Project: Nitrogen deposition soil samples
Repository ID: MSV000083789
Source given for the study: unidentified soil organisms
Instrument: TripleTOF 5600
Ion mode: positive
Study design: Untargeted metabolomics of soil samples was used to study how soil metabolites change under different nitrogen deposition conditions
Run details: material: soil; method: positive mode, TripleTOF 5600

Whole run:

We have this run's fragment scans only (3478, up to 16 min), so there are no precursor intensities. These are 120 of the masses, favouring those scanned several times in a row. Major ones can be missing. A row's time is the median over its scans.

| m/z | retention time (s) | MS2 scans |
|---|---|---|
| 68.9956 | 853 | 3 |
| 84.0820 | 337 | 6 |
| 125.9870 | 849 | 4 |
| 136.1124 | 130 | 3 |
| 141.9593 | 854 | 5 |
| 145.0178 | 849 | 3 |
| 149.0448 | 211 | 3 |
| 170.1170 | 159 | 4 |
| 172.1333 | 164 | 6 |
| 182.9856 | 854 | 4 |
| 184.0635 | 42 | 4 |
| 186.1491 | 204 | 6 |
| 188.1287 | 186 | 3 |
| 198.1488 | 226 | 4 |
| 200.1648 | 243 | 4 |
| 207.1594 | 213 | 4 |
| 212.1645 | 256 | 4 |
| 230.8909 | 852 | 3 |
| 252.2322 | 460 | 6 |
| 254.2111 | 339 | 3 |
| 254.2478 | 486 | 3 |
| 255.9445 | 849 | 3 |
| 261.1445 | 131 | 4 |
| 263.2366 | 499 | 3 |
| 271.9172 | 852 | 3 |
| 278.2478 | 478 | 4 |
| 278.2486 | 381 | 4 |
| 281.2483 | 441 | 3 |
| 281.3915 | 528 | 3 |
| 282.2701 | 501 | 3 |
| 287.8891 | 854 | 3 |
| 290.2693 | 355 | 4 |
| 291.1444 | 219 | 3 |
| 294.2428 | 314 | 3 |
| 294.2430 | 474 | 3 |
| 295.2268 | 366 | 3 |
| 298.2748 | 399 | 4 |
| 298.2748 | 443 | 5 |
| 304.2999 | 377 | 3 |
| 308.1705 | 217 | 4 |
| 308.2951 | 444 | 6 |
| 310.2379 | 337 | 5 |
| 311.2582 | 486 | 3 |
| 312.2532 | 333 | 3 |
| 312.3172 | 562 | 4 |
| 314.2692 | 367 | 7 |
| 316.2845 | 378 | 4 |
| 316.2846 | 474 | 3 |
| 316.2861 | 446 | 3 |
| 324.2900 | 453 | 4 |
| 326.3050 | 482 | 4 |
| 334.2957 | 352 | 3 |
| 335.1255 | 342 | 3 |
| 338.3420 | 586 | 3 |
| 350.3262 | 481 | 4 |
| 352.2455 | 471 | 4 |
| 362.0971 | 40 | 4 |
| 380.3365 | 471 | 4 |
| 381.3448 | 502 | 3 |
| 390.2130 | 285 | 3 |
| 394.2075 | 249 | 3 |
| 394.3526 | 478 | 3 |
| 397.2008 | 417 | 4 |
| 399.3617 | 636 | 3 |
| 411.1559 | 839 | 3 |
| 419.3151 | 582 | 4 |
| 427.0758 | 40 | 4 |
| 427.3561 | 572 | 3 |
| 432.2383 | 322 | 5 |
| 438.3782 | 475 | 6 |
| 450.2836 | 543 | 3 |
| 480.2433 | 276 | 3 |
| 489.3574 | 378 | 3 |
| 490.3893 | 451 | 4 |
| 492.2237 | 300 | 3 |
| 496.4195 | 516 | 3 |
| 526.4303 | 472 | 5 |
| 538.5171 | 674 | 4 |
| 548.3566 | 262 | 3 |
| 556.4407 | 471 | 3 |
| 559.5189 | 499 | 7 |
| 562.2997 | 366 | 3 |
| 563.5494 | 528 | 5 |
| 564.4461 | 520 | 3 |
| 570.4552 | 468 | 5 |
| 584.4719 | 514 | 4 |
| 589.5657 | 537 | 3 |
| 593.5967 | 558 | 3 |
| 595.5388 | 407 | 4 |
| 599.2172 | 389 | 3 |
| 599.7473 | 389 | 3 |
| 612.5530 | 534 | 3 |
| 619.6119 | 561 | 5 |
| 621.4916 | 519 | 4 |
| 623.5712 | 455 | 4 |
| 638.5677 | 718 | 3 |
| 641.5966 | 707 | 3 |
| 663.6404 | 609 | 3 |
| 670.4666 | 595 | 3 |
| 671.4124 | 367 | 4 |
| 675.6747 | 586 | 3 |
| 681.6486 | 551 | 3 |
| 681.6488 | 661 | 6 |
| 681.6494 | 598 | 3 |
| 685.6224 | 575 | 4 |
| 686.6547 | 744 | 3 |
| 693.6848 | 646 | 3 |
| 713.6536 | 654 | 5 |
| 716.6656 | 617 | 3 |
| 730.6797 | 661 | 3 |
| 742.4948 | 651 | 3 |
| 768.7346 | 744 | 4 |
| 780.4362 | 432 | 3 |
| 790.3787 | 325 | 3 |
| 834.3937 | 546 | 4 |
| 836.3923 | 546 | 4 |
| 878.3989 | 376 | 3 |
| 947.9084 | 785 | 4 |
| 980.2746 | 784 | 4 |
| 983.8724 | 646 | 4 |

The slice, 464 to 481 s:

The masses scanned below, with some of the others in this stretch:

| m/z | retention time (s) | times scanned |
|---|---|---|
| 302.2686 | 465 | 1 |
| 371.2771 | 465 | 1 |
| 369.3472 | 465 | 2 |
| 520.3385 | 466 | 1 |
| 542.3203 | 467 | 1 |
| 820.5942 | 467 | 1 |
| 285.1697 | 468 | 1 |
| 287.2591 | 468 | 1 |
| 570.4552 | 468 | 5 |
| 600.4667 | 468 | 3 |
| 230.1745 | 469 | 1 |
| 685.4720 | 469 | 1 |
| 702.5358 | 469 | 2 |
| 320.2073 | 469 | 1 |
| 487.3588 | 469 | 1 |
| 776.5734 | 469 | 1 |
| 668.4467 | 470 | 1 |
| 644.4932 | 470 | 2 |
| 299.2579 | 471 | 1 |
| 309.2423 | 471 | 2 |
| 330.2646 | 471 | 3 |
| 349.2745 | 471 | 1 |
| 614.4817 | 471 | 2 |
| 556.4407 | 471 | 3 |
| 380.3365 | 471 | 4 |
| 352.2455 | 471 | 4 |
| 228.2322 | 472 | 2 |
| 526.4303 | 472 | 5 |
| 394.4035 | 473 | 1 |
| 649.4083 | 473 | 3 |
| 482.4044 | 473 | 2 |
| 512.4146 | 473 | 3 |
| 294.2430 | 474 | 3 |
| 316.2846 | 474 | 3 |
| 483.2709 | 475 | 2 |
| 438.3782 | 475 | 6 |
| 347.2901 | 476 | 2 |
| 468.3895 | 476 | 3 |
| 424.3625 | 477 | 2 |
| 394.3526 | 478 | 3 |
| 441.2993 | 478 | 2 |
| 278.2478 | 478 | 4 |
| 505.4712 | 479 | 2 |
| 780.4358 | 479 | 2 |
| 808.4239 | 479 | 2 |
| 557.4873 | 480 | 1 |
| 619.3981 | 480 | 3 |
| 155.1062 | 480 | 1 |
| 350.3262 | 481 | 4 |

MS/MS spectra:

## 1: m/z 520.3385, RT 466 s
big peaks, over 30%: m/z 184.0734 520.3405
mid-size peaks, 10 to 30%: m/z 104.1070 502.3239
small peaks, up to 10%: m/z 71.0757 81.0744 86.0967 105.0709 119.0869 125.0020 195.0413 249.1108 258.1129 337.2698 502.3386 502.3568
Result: [M+H]+ of LPC 18:2, C26H50NO7P (rule-based lipid annotation). The chain is known only by its carbons and double bonds.
Annotated peaks:
  520.3405 C26H51NO7P+ precursor
  184.0734 C5H15NO4P+
  119.0869 C9H11+
  105.0709 C8H9+
  104.1070 C5H14NO+
  86.0967 C5H12N+

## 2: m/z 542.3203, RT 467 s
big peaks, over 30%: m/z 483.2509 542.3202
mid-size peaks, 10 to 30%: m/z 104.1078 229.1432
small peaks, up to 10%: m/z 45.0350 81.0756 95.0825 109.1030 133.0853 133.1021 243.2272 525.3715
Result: Elutes with scan 1, and together they fit one molecule, C26H50NO7P, as [M+H]+ there and [M+Na]+ here. A weak lead: LPC 18:2, C26H50NO7P, [M+Na]+. (p = 0.63).
Annotated peaks:
  542.3202 C26H50NNaO7P+ precursor
  483.2509 C23H41NaO7P+ (loss of C3H9N)
  133.1021 C10H13+
  104.1078 C5H14NO+
  45.0350 C2H5O+

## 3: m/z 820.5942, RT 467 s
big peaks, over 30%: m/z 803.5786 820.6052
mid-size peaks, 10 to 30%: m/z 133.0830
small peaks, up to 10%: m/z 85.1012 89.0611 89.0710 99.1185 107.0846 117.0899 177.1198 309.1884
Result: Low-mass fragments fit 99.1185 C7H15+, 89.0710 C3H9N2O+, 89.0611 C4H9O2+, 85.1012 C6H13+.

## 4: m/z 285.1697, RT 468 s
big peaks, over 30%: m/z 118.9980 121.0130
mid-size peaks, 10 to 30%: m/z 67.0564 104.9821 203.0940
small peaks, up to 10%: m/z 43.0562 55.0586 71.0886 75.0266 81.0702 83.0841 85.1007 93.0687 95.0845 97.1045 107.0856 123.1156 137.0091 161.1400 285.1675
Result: Formula candidates: C15H25O5+ 0.49.

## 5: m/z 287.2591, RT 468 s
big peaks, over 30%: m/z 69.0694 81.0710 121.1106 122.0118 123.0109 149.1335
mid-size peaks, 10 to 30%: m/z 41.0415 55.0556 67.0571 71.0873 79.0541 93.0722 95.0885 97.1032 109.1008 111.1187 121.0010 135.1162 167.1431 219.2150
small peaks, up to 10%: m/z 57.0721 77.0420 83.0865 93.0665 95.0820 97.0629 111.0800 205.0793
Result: Best ion formula, uncertain: C17H35O3+. A better scan would help confirm this. Much of the strong signal is not assigned to this ion.

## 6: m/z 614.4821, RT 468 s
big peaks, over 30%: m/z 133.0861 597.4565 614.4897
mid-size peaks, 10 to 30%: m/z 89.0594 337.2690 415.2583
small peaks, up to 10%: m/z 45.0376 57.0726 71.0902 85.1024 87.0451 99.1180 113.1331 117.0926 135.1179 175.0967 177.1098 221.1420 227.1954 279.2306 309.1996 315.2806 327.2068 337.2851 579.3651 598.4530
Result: Likely formula C31H64O10 ([M+NH4]+, ion C31H68NO10+). (p = 0.94). Likely class: Organooxygen compounds.
Annotated peaks:
  614.4897 C31H68NO10+ precursor
  598.4530 C30H64NO10+ (loss of CH4)
  597.4565 C31H65O10+ (loss of NH3)
  415.2583 C18H39O10+
  135.1179 C10H15+
  133.0861 C6H13O3+
  99.1180 C7H15+
  89.0594 C4H9O2+
  87.0451 C4H7O2+
  85.1024 C6H13+
Candidates for C31H64O10 [M+NH4]+, with the chance of each:
  CCCCCCCCCCCCCOCCOCCOCCOCCOCCOCCOCCOCCOCCO: 27%
  CC(C)CCCCCCCCCCOCCOCCOCCOCCOCCOCCOCCOCCOCCO: 8%
  not listed: 65%

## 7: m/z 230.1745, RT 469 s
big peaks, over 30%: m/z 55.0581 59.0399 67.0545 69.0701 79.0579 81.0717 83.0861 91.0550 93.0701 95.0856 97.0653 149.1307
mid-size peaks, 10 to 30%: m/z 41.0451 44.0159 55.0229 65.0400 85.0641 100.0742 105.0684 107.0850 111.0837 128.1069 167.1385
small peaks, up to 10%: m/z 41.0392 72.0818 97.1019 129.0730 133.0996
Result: Ion formula C12H24NO3+; adduct and structure open. (p = 1.00).
Annotated peaks:
  133.0996 C10H13+
  128.1069 C7H14NO+
  107.0850 C8H11+
  105.0684 C8H9+
  100.0742 C5H10NO+
  97.1019 C7H13+
  97.0653 C6H9O+
  95.0856 C7H11+
  93.0701 C7H9+
  91.0550 C7H7+
  85.0641 C5H9O+
  83.0861 C6H11+
  72.0818 C4H10N+
  69.0701 C5H9+
  67.0545 C5H7+
  65.0400 C5H5+
  41.0392 C3H5+

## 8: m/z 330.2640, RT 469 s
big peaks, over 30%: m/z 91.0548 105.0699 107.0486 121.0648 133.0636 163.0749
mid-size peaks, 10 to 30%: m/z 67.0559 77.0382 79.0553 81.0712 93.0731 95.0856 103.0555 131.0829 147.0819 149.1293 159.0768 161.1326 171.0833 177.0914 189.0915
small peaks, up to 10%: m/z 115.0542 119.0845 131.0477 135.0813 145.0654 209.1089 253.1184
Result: Best ion formula, uncertain: C18H36NO4+. (p = 0.77).
Annotated peaks:
  177.0914 C11H13O2+
  163.0749 C10H11O2+
  161.1326 C12H17+
  147.0819 C10H11O+
  145.0654 C10H9O+
  135.0813 C9H11O+
  133.0636 C9H9O+
  131.0477 C9H7O+
  121.0648 C8H9O+
  119.0845 C9H11+
  115.0542 C9H7+
  107.0486 C7H7O+
  105.0699 C8H9+
  103.0555 C8H7+
  95.0856 C7H11+
  91.0548 C7H7+
  81.0712 C6H9+
  79.0553 C6H7+
  77.0382 C6H5+
  67.0559 C5H7+

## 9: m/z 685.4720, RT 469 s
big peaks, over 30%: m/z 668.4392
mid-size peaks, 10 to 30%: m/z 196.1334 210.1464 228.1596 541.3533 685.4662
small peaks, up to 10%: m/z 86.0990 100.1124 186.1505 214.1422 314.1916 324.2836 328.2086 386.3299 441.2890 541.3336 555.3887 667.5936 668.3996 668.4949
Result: Ion formula C35H65N4O9+; adduct and structure open.

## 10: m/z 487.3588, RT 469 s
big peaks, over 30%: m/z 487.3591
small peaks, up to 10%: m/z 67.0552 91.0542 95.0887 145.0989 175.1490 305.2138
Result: Likely formula C25H52O7 ([M+Na]+, ion C25H52NaO7+). This ion alone may not settle the call. (p = 0.80).
Annotated peaks:
  487.3591 C25H52NaO7+ precursor
  175.1490 C13H19+
  91.0542 C7H7+
  67.0552 C5H7+

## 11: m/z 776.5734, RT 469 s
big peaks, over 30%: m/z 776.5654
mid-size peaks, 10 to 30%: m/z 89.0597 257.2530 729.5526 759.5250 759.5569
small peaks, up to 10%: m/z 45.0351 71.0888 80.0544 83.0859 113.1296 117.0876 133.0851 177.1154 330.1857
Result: Best ion formula, uncertain: C38H82NO14+.

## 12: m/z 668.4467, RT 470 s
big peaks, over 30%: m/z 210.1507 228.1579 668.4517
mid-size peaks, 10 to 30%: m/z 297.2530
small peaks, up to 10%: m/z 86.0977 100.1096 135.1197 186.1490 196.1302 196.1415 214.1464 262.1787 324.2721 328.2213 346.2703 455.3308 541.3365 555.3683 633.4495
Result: Likely formula C35H61N3O9 ([M+H]+, ion C35H62N3O9+). (p = 0.94).
Annotated peaks:
  668.4517 C35H62N3O9+ precursor
  541.3365 C29H49O9+
  455.3308 C21H47N2O8+
  346.2703 C17H36N3O4+
  328.2213 C16H30N3O4+
  324.2721 C23H34N+
  297.2530 C17H33N2O2+
  228.1579 C12H22NO3+
  210.1507 C12H20NO2+
  196.1302 C6H18N3O4+
  186.1490 C10H20NO2+
Candidates for C35H61N3O9 [M+H]+, with the chance of each:
  CCC(C)C1OC(=O)C(C(C)C)N(C)C(=O)C(C(C)C)OC(=O)C(CC(C)C)N(C)C(=O)C(C(C)C)OC(=O)C(C(C)C)N(C)C1=O: 25%
  Enniatin A1, CCC(C)C1C(=O)OC(C(C)C)C(=O)N(C)C(C(C)CC)C(=O)OC(C(C)C)C(=O)N(C)C(C(C)C)C(=O)OC(C(C)C)C(=O)N1C: 20%
  CCC(C)C1C(=O)OC(C(C)C)C(=O)N(C)C(CC(C)C)C(=O)OC(C(C)C)C(=O)N(C)C(C(C)C)C(=O)OC(C(C)C)C(=O)N1C: 20%
  CCC(C)C1OC(=O)C(CC(C)C)N(C)C(=O)C(C(C)C)OC(=O)C(C(C)C)N(C)C(=O)C(C(C)C)OC(=O)C(C(C)C)N(C)C1=O: 12%
  Enniatin E, CCC(C)C1C(=O)OC(C(C)C)C(=O)N(C)C(C(C)C)C(=O)OC(C(C)C)C(=O)N(C)C(CC(C)C)C(=O)OC(C(C)C)C(=O)N1C: 5%
  not listed: 18%

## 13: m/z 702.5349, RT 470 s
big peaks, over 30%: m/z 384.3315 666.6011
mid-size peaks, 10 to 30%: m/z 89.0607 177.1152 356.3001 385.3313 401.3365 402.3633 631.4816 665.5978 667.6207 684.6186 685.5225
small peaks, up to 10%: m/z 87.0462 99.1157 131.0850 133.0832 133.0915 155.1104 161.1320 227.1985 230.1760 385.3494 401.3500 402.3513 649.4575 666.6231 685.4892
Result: Low-mass fragments fit 99.1157 C7H15+, 89.0607 C4H9O2+.

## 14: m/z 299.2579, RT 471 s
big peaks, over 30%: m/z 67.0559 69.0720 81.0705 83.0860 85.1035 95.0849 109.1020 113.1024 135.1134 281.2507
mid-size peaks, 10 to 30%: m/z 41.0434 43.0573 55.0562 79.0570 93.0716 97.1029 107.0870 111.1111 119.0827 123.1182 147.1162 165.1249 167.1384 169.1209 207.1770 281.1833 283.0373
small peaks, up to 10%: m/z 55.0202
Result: Ion formula C18H35O3+; adduct and structure open. (p = 1.00).
Annotated peaks:
  281.2507 C18H33O2+ (loss of H2O)
  169.1209 C10H17O2+
  147.1162 C11H15+
  123.1182 C9H15+
  109.1020 C8H13+
  107.0870 C8H11+
  97.1029 C7H13+
  95.0849 C7H11+
  93.0716 C7H9+
  83.0860 C6H11+
  81.0705 C6H9+
  67.0559 C5H7+
Candidates for C18H34O3 [M+H]+, with the chance of each:
  FA 18:1+1O, CCCCCCCCC1OC1CCCCCCCC(=O)O: 26%
  not listed: 74%

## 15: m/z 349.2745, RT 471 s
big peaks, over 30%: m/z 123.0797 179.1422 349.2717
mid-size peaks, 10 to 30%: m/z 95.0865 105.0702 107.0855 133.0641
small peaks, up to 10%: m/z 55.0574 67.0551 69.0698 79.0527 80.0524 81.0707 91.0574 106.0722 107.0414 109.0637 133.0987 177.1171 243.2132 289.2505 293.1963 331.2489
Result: Best ion formula, uncertain: C22H37O3+. (p = 0.61).
Annotated peaks:
  349.2717 C22H37O3+ precursor
  289.2505 C20H33O+ (loss of C2H4O2)
  243.2132 C18H27+
  179.1422 C12H19O+
  133.0641 C9H9O+
  123.0797 C8H11O+
  109.0637 C7H9O+
  107.0855 C8H11+
  105.0702 C8H9+
  95.0865 C7H11+
  81.0707 C6H9+
  79.0527 C6H7+
Candidates for C22H36O3 [M+H]+, with the chance of each:
  CC(=O)OC1(C(C)C)C=CC(C)CCC2OC2(C)CCC=C(C)CC1: 11%
  CCC(O)(C=CCC(C)C1=CCC2C(OC(C)=O)CCCC12C)CC: 4%
  not listed: 85%

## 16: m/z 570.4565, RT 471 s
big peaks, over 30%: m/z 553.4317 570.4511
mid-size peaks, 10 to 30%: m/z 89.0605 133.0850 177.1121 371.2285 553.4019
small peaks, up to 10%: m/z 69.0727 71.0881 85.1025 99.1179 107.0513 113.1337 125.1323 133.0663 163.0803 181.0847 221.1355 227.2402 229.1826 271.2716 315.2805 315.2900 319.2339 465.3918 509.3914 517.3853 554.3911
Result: Precursor loses NH3 to 553.4317. Low-mass fragments fit 113.1337 C8H17+, 89.0605 C4H9O2+, 85.1025 C6H13+.

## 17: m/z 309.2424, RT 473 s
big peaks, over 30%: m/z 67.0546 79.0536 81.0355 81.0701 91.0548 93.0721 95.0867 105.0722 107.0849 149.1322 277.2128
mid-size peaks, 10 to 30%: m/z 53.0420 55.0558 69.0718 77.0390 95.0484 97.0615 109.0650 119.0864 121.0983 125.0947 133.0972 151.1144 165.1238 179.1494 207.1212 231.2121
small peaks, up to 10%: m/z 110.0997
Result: Ion formula C19H33O3+; adduct and structure open.

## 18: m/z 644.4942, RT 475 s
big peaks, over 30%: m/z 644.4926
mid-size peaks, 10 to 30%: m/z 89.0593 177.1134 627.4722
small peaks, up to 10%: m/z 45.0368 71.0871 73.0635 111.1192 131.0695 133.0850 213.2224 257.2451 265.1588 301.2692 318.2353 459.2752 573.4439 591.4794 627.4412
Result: [M+NH4]+ of C32H66O11; a weak lead is CCCCCCCCCCCCOCCOCCOCCOCCOCCOCCOCCOCCOCCOCCO or something close to it. (p = 0.66).
Annotated peaks:
  644.4926 C32H70NO11+ precursor
  627.4722 C32H67O11+ (loss of NH3)
  265.1588 C19H21O+
  257.2451 C16H33O2+
  213.2224 C14H29O+
  177.1134 C8H17O4+
  133.0850 C6H13O3+
  131.0695 C6H11O3+
  89.0593 C4H9O2+
  73.0635 C4H9O+
  71.0871 C5H11+

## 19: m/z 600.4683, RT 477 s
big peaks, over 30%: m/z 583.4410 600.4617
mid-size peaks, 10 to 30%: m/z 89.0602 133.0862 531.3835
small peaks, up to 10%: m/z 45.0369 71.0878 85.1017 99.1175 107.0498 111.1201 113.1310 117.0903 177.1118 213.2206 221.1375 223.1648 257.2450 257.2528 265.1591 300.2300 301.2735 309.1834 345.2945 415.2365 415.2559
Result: [M+NH4]+ of C30H62O10; probably Polidocanol, CCCCCCCCCCCCOCCOCCOCCOCCOCCOCCOCCOCCOCCO or a near isomer. (p = 0.78).
Annotated peaks:
  600.4617 C30H66NO10+ precursor
  583.4410 C30H63O10+ (loss of NH3)
  415.2559 C18H39O10+
  301.2735 C18H37O3+
  221.1375 C10H21O5+
  213.2206 C14H29O+
  177.1118 C8H17O4+
  133.0862 C6H13O3+
  117.0903 C6H13O2+
  89.0602 C4H9O2+
  85.1017 C6H13+

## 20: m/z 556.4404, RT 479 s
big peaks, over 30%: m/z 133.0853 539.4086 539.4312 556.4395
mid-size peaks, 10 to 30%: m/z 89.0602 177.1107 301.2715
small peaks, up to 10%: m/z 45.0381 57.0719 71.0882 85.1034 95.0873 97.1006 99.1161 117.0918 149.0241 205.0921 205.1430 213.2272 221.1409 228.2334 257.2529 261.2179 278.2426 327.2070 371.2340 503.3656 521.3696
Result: Likely formula C28H58O9 ([M+NH4]+, ion C28H62NO9+).

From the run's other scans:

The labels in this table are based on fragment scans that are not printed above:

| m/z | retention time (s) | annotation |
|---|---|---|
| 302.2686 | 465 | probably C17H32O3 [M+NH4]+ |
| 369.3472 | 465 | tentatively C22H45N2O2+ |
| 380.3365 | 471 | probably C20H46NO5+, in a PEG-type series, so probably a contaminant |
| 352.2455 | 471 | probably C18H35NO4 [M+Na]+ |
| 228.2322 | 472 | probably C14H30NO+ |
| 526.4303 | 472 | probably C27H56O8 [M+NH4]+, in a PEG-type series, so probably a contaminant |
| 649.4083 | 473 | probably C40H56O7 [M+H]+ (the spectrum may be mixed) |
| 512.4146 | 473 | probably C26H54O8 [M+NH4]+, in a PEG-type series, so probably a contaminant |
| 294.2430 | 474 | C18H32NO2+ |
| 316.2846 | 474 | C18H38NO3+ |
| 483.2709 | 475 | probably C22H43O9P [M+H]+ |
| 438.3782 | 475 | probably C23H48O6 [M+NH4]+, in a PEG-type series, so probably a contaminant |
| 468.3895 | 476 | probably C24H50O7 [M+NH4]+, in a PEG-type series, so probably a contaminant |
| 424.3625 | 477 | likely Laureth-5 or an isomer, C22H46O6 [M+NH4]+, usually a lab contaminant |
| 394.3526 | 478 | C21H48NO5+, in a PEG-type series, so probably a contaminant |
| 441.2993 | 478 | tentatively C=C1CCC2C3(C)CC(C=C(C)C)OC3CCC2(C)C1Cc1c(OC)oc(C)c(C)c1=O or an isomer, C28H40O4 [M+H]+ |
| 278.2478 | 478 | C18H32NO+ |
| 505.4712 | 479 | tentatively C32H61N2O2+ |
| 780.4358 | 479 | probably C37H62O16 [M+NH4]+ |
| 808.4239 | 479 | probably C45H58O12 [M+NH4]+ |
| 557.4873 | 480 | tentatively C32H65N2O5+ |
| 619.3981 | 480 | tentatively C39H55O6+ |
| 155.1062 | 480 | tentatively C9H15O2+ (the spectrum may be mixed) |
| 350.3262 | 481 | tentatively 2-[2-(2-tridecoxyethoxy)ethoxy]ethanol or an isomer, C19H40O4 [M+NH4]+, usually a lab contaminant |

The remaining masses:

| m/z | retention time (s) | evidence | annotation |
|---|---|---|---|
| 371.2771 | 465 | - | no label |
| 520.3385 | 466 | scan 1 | LPC 18:2, C26H50NO7P [M+H]+ |
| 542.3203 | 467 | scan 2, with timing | probably [M+Na]+ of the molecule that gives 520.3385 (LPC 18:2) |
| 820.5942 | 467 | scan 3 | no label |
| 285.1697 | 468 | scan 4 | no label |
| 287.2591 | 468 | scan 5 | tentatively C17H35O3+ (the spectrum may be mixed) |
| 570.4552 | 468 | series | likely an ethoxylated polymer, one of a series 44.026 Da apart in neutral mass |
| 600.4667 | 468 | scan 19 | likely Polidocanol or an isomer, C30H62O10 [M+NH4]+, usually a lab contaminant |
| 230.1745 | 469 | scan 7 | C12H24NO3+ |
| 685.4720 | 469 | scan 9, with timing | probably [M+NH4]+ of the molecule that gives 668.4467 (C35H61N3O9) |
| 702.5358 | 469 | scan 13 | no label |
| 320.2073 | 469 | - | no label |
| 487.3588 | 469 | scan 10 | probably C25H52O7 [M+Na]+ |
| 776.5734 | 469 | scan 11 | tentatively C38H82NO14+ |
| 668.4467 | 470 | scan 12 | probably C35H61N3O9 [M+H]+ |
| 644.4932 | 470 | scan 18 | tentatively CCCCCCCCCCCCOCCOCCOCCOCCOCCOCCOCCOCCOCCOCCO or an isomer, C32H66O11 [M+NH4]+, usually a lab contaminant |
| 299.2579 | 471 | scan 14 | C18H35O3+ |
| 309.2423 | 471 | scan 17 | probably C19H33O3+ |
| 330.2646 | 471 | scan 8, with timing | probably [M+H]+ of the molecule that gives 352.2455 (C18H35NO4) |
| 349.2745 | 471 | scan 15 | tentatively C22H37O3+ |
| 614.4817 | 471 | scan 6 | probably C31H64O10 [M+NH4]+, in a PEG-type series, so probably a contaminant |
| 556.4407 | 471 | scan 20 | probably C28H58O9 [M+NH4]+, in a PEG-type series, so probably a contaminant |
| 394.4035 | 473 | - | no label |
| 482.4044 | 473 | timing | probably [M+NH4]+ of the molecule that gives 487.3588 (C25H52O7) |
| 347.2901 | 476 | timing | probably [M+NH4]+ of the molecule that gives 352.2455 (C18H35NO4) |

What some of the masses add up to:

- At 466 s, 2 masses probably come from one molecule, LPC 18:2 (C26H50NO7P): 520.3385 [M+H]+ and 542.3203 [M+Na]+.
- At 469 s, 2 masses probably come from one molecule, C25H52O7: 487.3588 [M+Na]+ and 482.4044 [M+NH4]+.
- At 470 s, 2 masses probably come from one molecule, C35H61N3O9: 668.4467 [M+H]+ and 685.4720 [M+NH4]+.
- At 471 s, 3 masses probably come from one molecule, C18H35NO4: 352.2455 [M+Na]+, 330.2646 [M+H]+ and 347.2901 [M+NH4]+.